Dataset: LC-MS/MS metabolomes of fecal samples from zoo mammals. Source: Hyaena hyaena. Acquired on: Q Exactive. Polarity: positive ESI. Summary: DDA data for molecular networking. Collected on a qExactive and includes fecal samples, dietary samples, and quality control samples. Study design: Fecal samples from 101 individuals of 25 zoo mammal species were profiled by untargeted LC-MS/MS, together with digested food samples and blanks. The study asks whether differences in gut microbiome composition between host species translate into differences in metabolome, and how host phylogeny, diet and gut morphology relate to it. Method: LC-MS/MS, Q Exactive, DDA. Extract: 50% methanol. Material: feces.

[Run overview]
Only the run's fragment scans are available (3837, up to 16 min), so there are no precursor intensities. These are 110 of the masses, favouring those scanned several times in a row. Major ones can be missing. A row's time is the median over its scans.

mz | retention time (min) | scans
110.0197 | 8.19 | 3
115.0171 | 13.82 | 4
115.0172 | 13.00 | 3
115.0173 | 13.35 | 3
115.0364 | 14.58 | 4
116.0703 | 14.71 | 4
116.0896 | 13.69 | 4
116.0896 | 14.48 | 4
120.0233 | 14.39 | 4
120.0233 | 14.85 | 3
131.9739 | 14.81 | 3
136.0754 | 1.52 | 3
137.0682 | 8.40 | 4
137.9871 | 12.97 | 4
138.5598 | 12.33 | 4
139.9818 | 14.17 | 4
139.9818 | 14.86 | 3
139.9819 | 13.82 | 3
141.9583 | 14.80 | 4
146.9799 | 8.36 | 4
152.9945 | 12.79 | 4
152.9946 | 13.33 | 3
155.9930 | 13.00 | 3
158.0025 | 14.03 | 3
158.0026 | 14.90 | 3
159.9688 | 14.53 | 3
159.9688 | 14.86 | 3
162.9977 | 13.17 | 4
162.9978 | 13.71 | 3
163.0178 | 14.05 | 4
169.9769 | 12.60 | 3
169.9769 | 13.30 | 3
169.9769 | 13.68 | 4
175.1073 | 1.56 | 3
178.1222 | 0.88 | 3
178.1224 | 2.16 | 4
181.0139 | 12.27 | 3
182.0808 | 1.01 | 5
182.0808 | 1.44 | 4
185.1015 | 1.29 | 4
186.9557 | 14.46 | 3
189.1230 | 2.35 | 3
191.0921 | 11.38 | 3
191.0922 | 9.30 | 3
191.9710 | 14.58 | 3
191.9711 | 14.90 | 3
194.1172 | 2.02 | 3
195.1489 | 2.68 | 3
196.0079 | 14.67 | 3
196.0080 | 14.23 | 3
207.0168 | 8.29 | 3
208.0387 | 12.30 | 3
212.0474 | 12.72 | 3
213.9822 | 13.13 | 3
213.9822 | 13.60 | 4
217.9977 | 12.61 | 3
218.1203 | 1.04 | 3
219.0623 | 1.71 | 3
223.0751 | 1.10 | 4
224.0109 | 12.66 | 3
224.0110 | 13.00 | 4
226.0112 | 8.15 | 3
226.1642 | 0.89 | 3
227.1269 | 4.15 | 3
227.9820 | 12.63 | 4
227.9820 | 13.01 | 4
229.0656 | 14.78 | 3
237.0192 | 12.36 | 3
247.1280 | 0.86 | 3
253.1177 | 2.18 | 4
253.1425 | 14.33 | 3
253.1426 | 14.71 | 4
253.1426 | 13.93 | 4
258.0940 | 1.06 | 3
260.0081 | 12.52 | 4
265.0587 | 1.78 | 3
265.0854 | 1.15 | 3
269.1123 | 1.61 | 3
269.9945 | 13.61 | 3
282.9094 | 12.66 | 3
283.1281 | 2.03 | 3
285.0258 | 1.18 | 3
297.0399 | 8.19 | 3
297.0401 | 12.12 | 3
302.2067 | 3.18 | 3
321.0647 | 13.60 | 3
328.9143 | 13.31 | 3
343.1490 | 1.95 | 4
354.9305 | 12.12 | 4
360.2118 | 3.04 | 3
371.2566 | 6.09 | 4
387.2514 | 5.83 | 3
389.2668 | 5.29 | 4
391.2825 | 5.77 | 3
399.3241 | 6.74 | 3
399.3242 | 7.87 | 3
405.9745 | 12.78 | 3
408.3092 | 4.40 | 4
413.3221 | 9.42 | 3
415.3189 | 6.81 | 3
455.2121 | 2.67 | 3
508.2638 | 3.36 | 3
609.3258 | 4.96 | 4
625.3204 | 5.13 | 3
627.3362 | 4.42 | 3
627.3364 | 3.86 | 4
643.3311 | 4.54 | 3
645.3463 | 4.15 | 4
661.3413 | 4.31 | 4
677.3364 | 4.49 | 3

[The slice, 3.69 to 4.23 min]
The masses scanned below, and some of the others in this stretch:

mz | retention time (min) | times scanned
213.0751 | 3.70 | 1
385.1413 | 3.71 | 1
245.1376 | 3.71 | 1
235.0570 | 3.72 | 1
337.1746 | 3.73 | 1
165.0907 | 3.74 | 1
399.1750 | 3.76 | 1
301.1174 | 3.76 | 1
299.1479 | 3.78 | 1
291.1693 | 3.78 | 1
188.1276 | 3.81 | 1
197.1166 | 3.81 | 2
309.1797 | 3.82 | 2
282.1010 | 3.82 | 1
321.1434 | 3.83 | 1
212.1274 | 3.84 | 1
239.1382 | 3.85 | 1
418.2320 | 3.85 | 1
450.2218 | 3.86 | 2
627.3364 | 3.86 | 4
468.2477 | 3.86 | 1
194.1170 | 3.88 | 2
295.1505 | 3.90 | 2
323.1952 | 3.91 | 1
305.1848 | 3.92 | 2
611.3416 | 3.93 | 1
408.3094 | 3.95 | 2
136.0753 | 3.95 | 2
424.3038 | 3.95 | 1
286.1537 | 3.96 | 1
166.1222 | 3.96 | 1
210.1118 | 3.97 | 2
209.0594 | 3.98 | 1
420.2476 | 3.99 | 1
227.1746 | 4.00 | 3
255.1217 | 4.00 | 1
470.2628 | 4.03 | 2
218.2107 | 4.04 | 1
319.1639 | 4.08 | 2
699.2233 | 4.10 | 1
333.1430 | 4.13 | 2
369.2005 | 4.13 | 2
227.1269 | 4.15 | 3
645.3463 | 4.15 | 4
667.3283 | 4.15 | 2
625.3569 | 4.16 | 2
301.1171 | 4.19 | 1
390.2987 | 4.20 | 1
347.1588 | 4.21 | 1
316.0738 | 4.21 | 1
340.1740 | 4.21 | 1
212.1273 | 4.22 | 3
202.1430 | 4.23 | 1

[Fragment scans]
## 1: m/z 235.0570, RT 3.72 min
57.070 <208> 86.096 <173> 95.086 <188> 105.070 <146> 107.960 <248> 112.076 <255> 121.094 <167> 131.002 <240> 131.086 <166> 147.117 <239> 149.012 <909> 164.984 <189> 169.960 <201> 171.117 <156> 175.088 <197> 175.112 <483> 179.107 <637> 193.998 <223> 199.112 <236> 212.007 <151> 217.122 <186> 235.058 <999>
By mass alone: 95.086 C7H11+, 86.096 C5H12N+, 57.070 C4H9+. Commonly read as 86.096 (leucine or isoleucine immonium), though other structures fit.

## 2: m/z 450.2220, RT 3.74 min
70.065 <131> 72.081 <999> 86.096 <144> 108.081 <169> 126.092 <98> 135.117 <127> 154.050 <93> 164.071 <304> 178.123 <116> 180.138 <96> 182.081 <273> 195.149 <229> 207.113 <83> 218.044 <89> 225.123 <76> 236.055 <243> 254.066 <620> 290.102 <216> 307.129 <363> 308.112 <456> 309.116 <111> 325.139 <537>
Ion C22H32N3O7+, likely [M+H]+ of C22H31N3O7; structure open.
Peaks:
  70.065 C4H8N+
  72.081 C4H10N+
  86.096 C5H12N+
  108.081 C7H10N+
  126.092 C7H12NO+
  135.117 C10H15+
  154.050 C7H8NO3+
  164.071 C9H10NO2+
  178.123 C11H16NO+
  180.138 C11H18NO+
  182.081 C9H12NO3+
  195.149 C11H19N2O+
  207.113 C11H15N2O2+
  218.044 C11H8NO4+
  225.123 C11H17N2O3+
  236.055 C11H10NO5+
  254.066 C11H12NO6+
  290.102 C15H16NO5+
  307.129 C15H19N2O5+
  308.112 C15H18NO6+
  325.139 C15H21N2O6+

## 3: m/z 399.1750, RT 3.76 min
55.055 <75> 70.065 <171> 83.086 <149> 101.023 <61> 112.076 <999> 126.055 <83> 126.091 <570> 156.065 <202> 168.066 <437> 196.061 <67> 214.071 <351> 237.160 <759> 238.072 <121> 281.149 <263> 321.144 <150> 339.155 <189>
Ranked ion formulas (unconfirmed): C18H27N2O8+ 0.69. Assuming C18H27N2O8+: peaks explained: 339.155 C16H23N2O6+, 321.144 C16H21N2O5+, 281.149 C14H21N2O4+, 237.160 C13H21N2O2+, 214.071 C9H12NO5+, 196.061 C9H10NO4+, 168.066 C8H10NO3+, 156.065 C7H10NO3+, 126.091 C7H12NO+, 126.055 C6H8NO2+, 112.076 C6H10NO+, 101.023 C4H5O3+, 83.086 C6H11+, 70.065 C4H8N+, 55.055 C4H7+. Precursor loses C2H4O2 to 339.155.

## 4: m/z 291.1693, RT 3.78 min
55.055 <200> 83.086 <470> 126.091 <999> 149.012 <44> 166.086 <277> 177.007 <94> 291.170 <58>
Ion formula probably C16H23N2O3+.
Peaks:
  55.055 C4H7+
  83.086 C6H11+
  126.091 C7H12NO+
  166.086 C9H12NO2+
  291.170 precursor

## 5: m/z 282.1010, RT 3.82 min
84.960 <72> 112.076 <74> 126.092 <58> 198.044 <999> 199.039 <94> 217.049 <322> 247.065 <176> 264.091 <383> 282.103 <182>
Ion formula probably C11H16N5O2S+. Likely class: Imidazopyrimidines.
Peaks:
  112.076 C6H10NO+
  126.092 C7H12NO+
  198.044 C6H8N5OS+ loss of C5H8O
  247.065 C11H11N4OS+ loss of H2O + NH3
  264.091 C11H14N5OS+ loss of H2O
  282.103 precursor

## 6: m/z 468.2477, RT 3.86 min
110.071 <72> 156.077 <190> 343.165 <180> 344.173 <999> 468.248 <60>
Ranked ion formulas (unconfirmed): C26H34N3O5+ 0.83. If right, neutral C26H33N3O5, [M+H]+. Assuming C26H34N3O5+: fragment formulas: 343.165 C19H23N2O4+, 156.077 C6H10N3O2+, 110.071 C5H8N3+.

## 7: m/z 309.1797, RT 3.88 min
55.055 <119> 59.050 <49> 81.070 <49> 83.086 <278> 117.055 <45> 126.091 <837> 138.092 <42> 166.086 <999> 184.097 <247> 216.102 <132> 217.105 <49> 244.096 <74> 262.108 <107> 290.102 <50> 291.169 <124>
Best formula C16H24N2O4 as [M+H]+; not identified further.
Peaks:
  55.055 C4H7+
  59.050 C3H7O+
  81.070 C6H9+
  83.086 C6H11+
  117.055 C5H9O3+
  126.091 C7H12NO+
  138.092 C8H12NO+
  166.086 C9H12NO2+
  184.097 C9H14NO3+
  216.102 C13H14NO2+
  291.169 C16H23N2O3+ loss of H2O

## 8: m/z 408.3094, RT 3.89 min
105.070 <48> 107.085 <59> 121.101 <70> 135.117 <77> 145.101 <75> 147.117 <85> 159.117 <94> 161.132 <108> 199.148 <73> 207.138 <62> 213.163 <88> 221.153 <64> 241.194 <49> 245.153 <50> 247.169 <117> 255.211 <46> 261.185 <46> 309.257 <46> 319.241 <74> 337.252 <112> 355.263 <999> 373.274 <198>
Composition C24H42NO4+; not identified further. Likely class: Steroids and steroid derivatives.
Peaks:
  105.070 C8H9+
  107.085 C8H11+
  121.101 C9H13+
  135.117 C10H15+
  145.101 C11H13+
  147.117 C11H15+
  159.117 C12H15+
  161.132 C12H17+
  199.148 C15H19+
  207.138 C13H19O2+
  213.163 C16H21+
  221.153 C14H21O2+
  247.169 C16H23O2+
  261.185 C17H25O2+
  309.257 C23H33+
  319.241 C24H31+
  337.252 C24H33O+
  355.263 C24H35O2+ loss of 2 H2O + NH3
  373.274 C24H37O3+ loss of H2O + NH3

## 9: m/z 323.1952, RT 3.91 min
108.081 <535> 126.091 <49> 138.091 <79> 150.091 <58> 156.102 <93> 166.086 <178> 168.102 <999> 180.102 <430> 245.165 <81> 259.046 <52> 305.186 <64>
Ion formula probably C17H27N2O4+.
Peaks:
  108.081 C7H10N+
  126.091 C7H12NO+
  138.091 C8H12NO+
  150.091 C9H12NO+
  156.102 C8H14NO2+
  166.086 C9H12NO2+
  168.102 C9H14NO2+
  180.102 C10H14NO2+
  245.165 C15H21N2O+ loss of C2H6O3
  305.186 C17H25N2O3+ loss of H2O

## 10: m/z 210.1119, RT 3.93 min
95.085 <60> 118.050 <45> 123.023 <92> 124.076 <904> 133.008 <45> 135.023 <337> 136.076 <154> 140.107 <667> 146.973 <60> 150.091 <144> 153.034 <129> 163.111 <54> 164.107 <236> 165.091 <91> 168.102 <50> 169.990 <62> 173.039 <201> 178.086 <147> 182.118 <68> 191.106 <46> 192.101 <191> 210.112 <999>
Composition C11H16NO3+; not identified further.
Peaks:
  95.085 C7H11+
  118.050 C4H8NO3+ loss of C7H8
  124.076 C7H10NO+ loss of C4H6O2
  136.076 C8H10NO+ loss of C3H6O2
  140.107 C8H14NO+ loss of C3H2O2
  150.091 C9H12NO+ loss of C2H4O2
  164.107 C10H14NO+ loss of CH2O2
  165.091 C10H13O2+ loss of CH3NO
  168.102 C9H14NO2+ loss of C2H2O
  178.086 C10H12NO2+ loss of CH4O
  182.118 C10H16NO2+ loss of CO
  192.101 C11H14NO2+ loss of H2O
  210.112 precursor

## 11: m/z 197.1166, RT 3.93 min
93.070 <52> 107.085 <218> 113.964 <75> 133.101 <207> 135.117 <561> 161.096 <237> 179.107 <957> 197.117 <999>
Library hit: Loliolide; C11H16O3; [M+H]+; CC1(C)CC(O)CC2(C)OC(=O)C=C12. (Organoheterocyclic compounds / Benzofurans).
Peaks:
  93.070 C7H9+
  107.085 C8H11+ loss of C3H6O3
  133.101 C10H13+ loss of CH2O2 + H2O
  135.117 C10H15+ loss of CH2O3
  161.096 C11H13O+ loss of 2 H2O
  179.107 C11H15O2+ loss of H2O
  197.117 precursor

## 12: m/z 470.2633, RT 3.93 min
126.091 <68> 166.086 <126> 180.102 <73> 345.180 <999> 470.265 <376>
Composition C26H36N3O5+; not identified further. May be an in-source fragment.
Peaks:
  126.091 C7H12NO+
  166.086 C9H12NO2+
  180.102 C10H14NO2+
  345.180 C19H25N2O4+
  470.265 precursor

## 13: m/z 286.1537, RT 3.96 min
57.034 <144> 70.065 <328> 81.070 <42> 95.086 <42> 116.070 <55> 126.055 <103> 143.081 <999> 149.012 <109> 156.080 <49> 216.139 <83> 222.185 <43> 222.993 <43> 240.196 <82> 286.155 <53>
Ranked ion formulas (unconfirmed): C16H20N3O2+ 0.75. If right, neutral C16H19N3O2, [M+H]+. Assuming C16H20N3O2+: assigned ions: 216.139 C14H18NO+, 156.080 C11H10N+, 143.081 C6H11N2O2+, 126.055 C6H8NO2+, 116.070 C5H10NO2+, 95.086 C7H11+, 81.070 C6H9+, 70.065 C4H8N+, 57.034 C3H5O+.

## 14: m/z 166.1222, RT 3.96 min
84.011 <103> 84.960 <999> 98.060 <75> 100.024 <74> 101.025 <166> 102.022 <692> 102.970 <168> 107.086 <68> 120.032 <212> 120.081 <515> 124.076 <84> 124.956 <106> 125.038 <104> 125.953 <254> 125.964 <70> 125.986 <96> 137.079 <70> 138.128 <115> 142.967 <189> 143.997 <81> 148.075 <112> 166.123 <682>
Composition C10H16NO+; not identified further. May be an in-source fragment. Some main peaks are unassigned, so the spectrum may be mixed.

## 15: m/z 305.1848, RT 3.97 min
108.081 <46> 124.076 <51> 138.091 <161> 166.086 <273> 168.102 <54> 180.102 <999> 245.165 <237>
Composition C17H25N2O3+; not identified further.
Peaks:
  108.081 C7H10N+
  124.076 C7H10NO+
  138.091 C8H12NO+
  166.086 C9H12NO2+
  168.102 C9H14NO2+
  180.102 C10H14NO2+
  245.165 C15H21N2O+ loss of C2H4O2

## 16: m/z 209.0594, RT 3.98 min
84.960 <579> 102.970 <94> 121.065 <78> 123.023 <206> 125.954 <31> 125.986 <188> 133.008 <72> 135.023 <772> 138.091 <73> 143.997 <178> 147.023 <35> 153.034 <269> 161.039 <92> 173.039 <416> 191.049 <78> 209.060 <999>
Composition C14H9O2+; not identified further. May be an in-source fragment.

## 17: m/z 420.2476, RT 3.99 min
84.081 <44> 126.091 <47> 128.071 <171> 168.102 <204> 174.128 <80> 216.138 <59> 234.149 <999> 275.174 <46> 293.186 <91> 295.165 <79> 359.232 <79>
Ion formula probably C22H34N3O5+.
Peaks:
  84.081 C5H10N+
  126.091 C7H12NO+
  128.071 C6H10NO2+
  168.102 C9H14NO2+
  174.128 C12H16N+
  216.138 C14H18NO+
  234.149 C14H20NO2+
  275.174 C16H23N2O2+
  293.186 C16H25N2O3+
  295.165 C15H23N2O4+
  359.232 C21H31N2O3+ loss of CH3NO2

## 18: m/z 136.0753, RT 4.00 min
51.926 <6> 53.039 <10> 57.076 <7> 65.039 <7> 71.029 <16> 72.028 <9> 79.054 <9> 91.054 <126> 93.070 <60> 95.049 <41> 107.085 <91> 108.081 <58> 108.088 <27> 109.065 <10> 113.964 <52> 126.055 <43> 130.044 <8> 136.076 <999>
Composition C8H10NO+; not identified further.
Peaks:
  53.039 C4H5+ loss of C4H5NO
  65.039 C5H5+ loss of C3H5NO
  79.054 C6H7+ loss of C2H3NO
  91.054 C7H7+ loss of CH3NO
  93.070 C7H9+ loss of HNCO
  95.049 C6H7O+ loss of C2H3N
  108.081 C7H10N+ loss of CO
  109.065 C7H9O+ loss of HCN
  136.076 precursor

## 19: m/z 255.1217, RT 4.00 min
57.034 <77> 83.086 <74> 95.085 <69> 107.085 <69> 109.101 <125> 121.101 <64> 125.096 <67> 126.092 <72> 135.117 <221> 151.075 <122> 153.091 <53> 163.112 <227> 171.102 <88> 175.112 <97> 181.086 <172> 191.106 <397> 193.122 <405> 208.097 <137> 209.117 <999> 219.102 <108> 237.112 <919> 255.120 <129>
Ion C13H19O5+, likely [M+H]+ of C13H18O5; structure open.
Peaks:
  57.034 C3H5O+
  83.086 C6H11+
  95.085 C7H11+
  107.085 C8H11+
  109.101 C8H13+
  121.101 C9H13+
  125.096 C8H13O+
  135.117 C10H15+
  151.075 C9H11O2+
  153.091 C9H13O2+
  163.112 C11H15O+ loss of C2H4O4
  171.102 C9H15O3+ loss of C4H4O2
  175.112 C12H15O+ loss of CH4O4
  181.086 C10H13O3+ loss of C3H6O2
  191.106 C12H15O2+ loss of CH2O2 + H2O
  193.122 C12H17O2+ loss of CH2O3
  209.117 C12H17O3+ loss of CH2O2
  219.102 C13H15O3+ loss of 2 H2O
  237.112 C13H17O4+ loss of H2O
  255.120 precursor

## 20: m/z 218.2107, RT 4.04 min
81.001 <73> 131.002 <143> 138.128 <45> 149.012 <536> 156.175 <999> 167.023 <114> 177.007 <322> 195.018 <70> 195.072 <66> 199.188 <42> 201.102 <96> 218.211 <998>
Ion C12H28NO2+, likely [M+H]+ of C12H27NO2; structure open.

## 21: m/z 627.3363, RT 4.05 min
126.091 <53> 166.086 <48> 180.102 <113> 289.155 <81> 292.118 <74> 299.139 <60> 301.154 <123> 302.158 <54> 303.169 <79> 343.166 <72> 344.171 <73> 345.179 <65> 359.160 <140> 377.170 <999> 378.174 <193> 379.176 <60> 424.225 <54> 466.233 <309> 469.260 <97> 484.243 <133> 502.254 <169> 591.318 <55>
Ion C33H47N4O8+, likely [M+H]+ of C33H46N4O8; structure open. Likely class: Tetrapyrroles and derivatives.
Peaks:
  126.091 C7H12NO+
  166.086 C9H12NO2+
  180.102 C10H14NO2+
  289.155 C16H21N2O3+
  292.118 C15H18NO5+
  299.139 C17H19N2O3+
  301.154 C17H21N2O3+
  343.166 C19H23N2O4+
  344.171 C16H26NO7+
  359.160 C19H23N2O5+
  377.170 C19H25N2O6+
  466.233 C26H32N3O5+
  469.260 C28H37O6+
  484.243 C26H34N3O6+
  502.254 C26H36N3O7+
  591.318 C33H43N4O6+ loss of 2 H2O

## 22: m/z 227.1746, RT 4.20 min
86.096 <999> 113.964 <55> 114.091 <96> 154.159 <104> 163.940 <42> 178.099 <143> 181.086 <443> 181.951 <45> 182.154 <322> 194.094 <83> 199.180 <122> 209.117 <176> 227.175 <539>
Composition C12H23N2O2+; not identified further. Likely class: Carboxylic acids and derivatives.
Possible structures (probability):
  Cyclo(L-leucyl-leucyl), CC(C)CC1NC(=O)C(CC(C)C)NC1=O as [M+H]+ (0.21)
  Cyclo-(Leu-Ile), CCC(C)C1N=C(O)C(CC(C)C)N=C1O as [M+H]+ (0.15)
  Leucylleucine, CC(C)CC(N)C(=O)NC(CC(C)C)C(=O)O as [M+H-H2O]+ (0.12)
  none of these (0.52)
Peaks:
  86.096 C5H12N+
  114.091 C6H12NO+
  154.159 C10H20N+ loss of C2H3NO2
  182.154 C11H20NO+ loss of CH3NO
  199.180 C11H23N2O+ loss of CO
  227.175 precursor

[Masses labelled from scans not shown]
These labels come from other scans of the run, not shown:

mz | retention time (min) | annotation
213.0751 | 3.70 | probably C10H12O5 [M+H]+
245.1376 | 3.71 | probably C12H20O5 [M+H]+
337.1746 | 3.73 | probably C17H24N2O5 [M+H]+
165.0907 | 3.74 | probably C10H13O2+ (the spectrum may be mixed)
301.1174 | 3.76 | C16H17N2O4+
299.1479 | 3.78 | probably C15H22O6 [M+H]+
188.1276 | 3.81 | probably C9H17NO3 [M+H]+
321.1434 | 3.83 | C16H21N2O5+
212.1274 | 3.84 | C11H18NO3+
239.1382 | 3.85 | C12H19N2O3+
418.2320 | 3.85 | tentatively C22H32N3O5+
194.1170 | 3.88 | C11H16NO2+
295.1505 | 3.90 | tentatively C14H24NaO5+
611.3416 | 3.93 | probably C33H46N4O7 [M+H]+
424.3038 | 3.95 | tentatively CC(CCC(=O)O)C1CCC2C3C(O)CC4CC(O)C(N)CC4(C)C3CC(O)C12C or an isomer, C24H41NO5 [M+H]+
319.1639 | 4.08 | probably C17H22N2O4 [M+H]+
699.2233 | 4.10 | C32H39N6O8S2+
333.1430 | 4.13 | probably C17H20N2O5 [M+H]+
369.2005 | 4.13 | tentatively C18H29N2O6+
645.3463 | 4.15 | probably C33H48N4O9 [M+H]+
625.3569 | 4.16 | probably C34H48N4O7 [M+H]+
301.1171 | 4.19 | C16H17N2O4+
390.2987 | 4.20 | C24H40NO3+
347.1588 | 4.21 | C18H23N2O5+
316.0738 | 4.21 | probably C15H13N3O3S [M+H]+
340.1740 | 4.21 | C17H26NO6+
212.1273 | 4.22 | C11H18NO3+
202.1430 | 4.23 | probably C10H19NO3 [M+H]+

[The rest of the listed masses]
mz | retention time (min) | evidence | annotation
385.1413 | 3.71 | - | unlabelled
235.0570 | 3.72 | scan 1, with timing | probably [M+Na]+ of the molecule that gives 213.0751 (C10H12O5)
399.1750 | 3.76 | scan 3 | unlabelled
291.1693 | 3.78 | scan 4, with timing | probably [M+H-H2O]+ of the molecule that gives 309.1797 (C16H24N2O4)
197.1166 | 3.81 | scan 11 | putatively Loliolide, C11H16O3 [M+H]+
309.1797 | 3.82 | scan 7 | probably C16H24N2O4 [M+H]+
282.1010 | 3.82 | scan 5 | tentatively C11H16N5O2S+
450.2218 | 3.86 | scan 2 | probably C22H31N3O7 [M+H]+
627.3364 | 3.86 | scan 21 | probably C33H46N4O8 [M+H]+
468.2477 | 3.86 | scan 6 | unlabelled
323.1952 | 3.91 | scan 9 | tentatively C17H27N2O4+
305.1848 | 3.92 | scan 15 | C17H25N2O3+
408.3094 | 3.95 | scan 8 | C24H42NO4+
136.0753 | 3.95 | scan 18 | C8H10NO+
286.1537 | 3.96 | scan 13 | unlabelled
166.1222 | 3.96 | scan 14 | probably C10H16NO+ (the spectrum may be mixed)
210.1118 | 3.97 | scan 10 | C11H16NO3+
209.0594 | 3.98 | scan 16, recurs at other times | probably C14H9O2+ (perhaps background, or a peak's tail)
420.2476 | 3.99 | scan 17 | tentatively C22H34N3O5+
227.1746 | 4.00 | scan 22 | C12H23N2O2+
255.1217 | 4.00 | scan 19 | probably C13H18O5 [M+H]+
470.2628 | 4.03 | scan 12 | probably C26H36N3O5+
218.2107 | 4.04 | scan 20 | probably C12H27NO2 [M+H]+
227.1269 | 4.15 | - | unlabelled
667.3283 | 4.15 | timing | probably [M+Na]+ of the molecule that gives 645.3463 (C33H48N4O9)

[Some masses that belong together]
- At 3.70 min, 2 masses probably come from one molecule, C10H12O5: 213.0751 [M+H]+ and 235.0570 [M+Na]+.
- At 3.82 min, 2 masses probably come from one molecule, C16H24N2O4: 309.1797 [M+H]+ and 291.1693 [M+H-H2O]+.
- At 4.15 min, 2 masses probably come from one molecule, C33H48N4O9: 645.3463 [M+H]+ and 667.3283 [M+Na]+.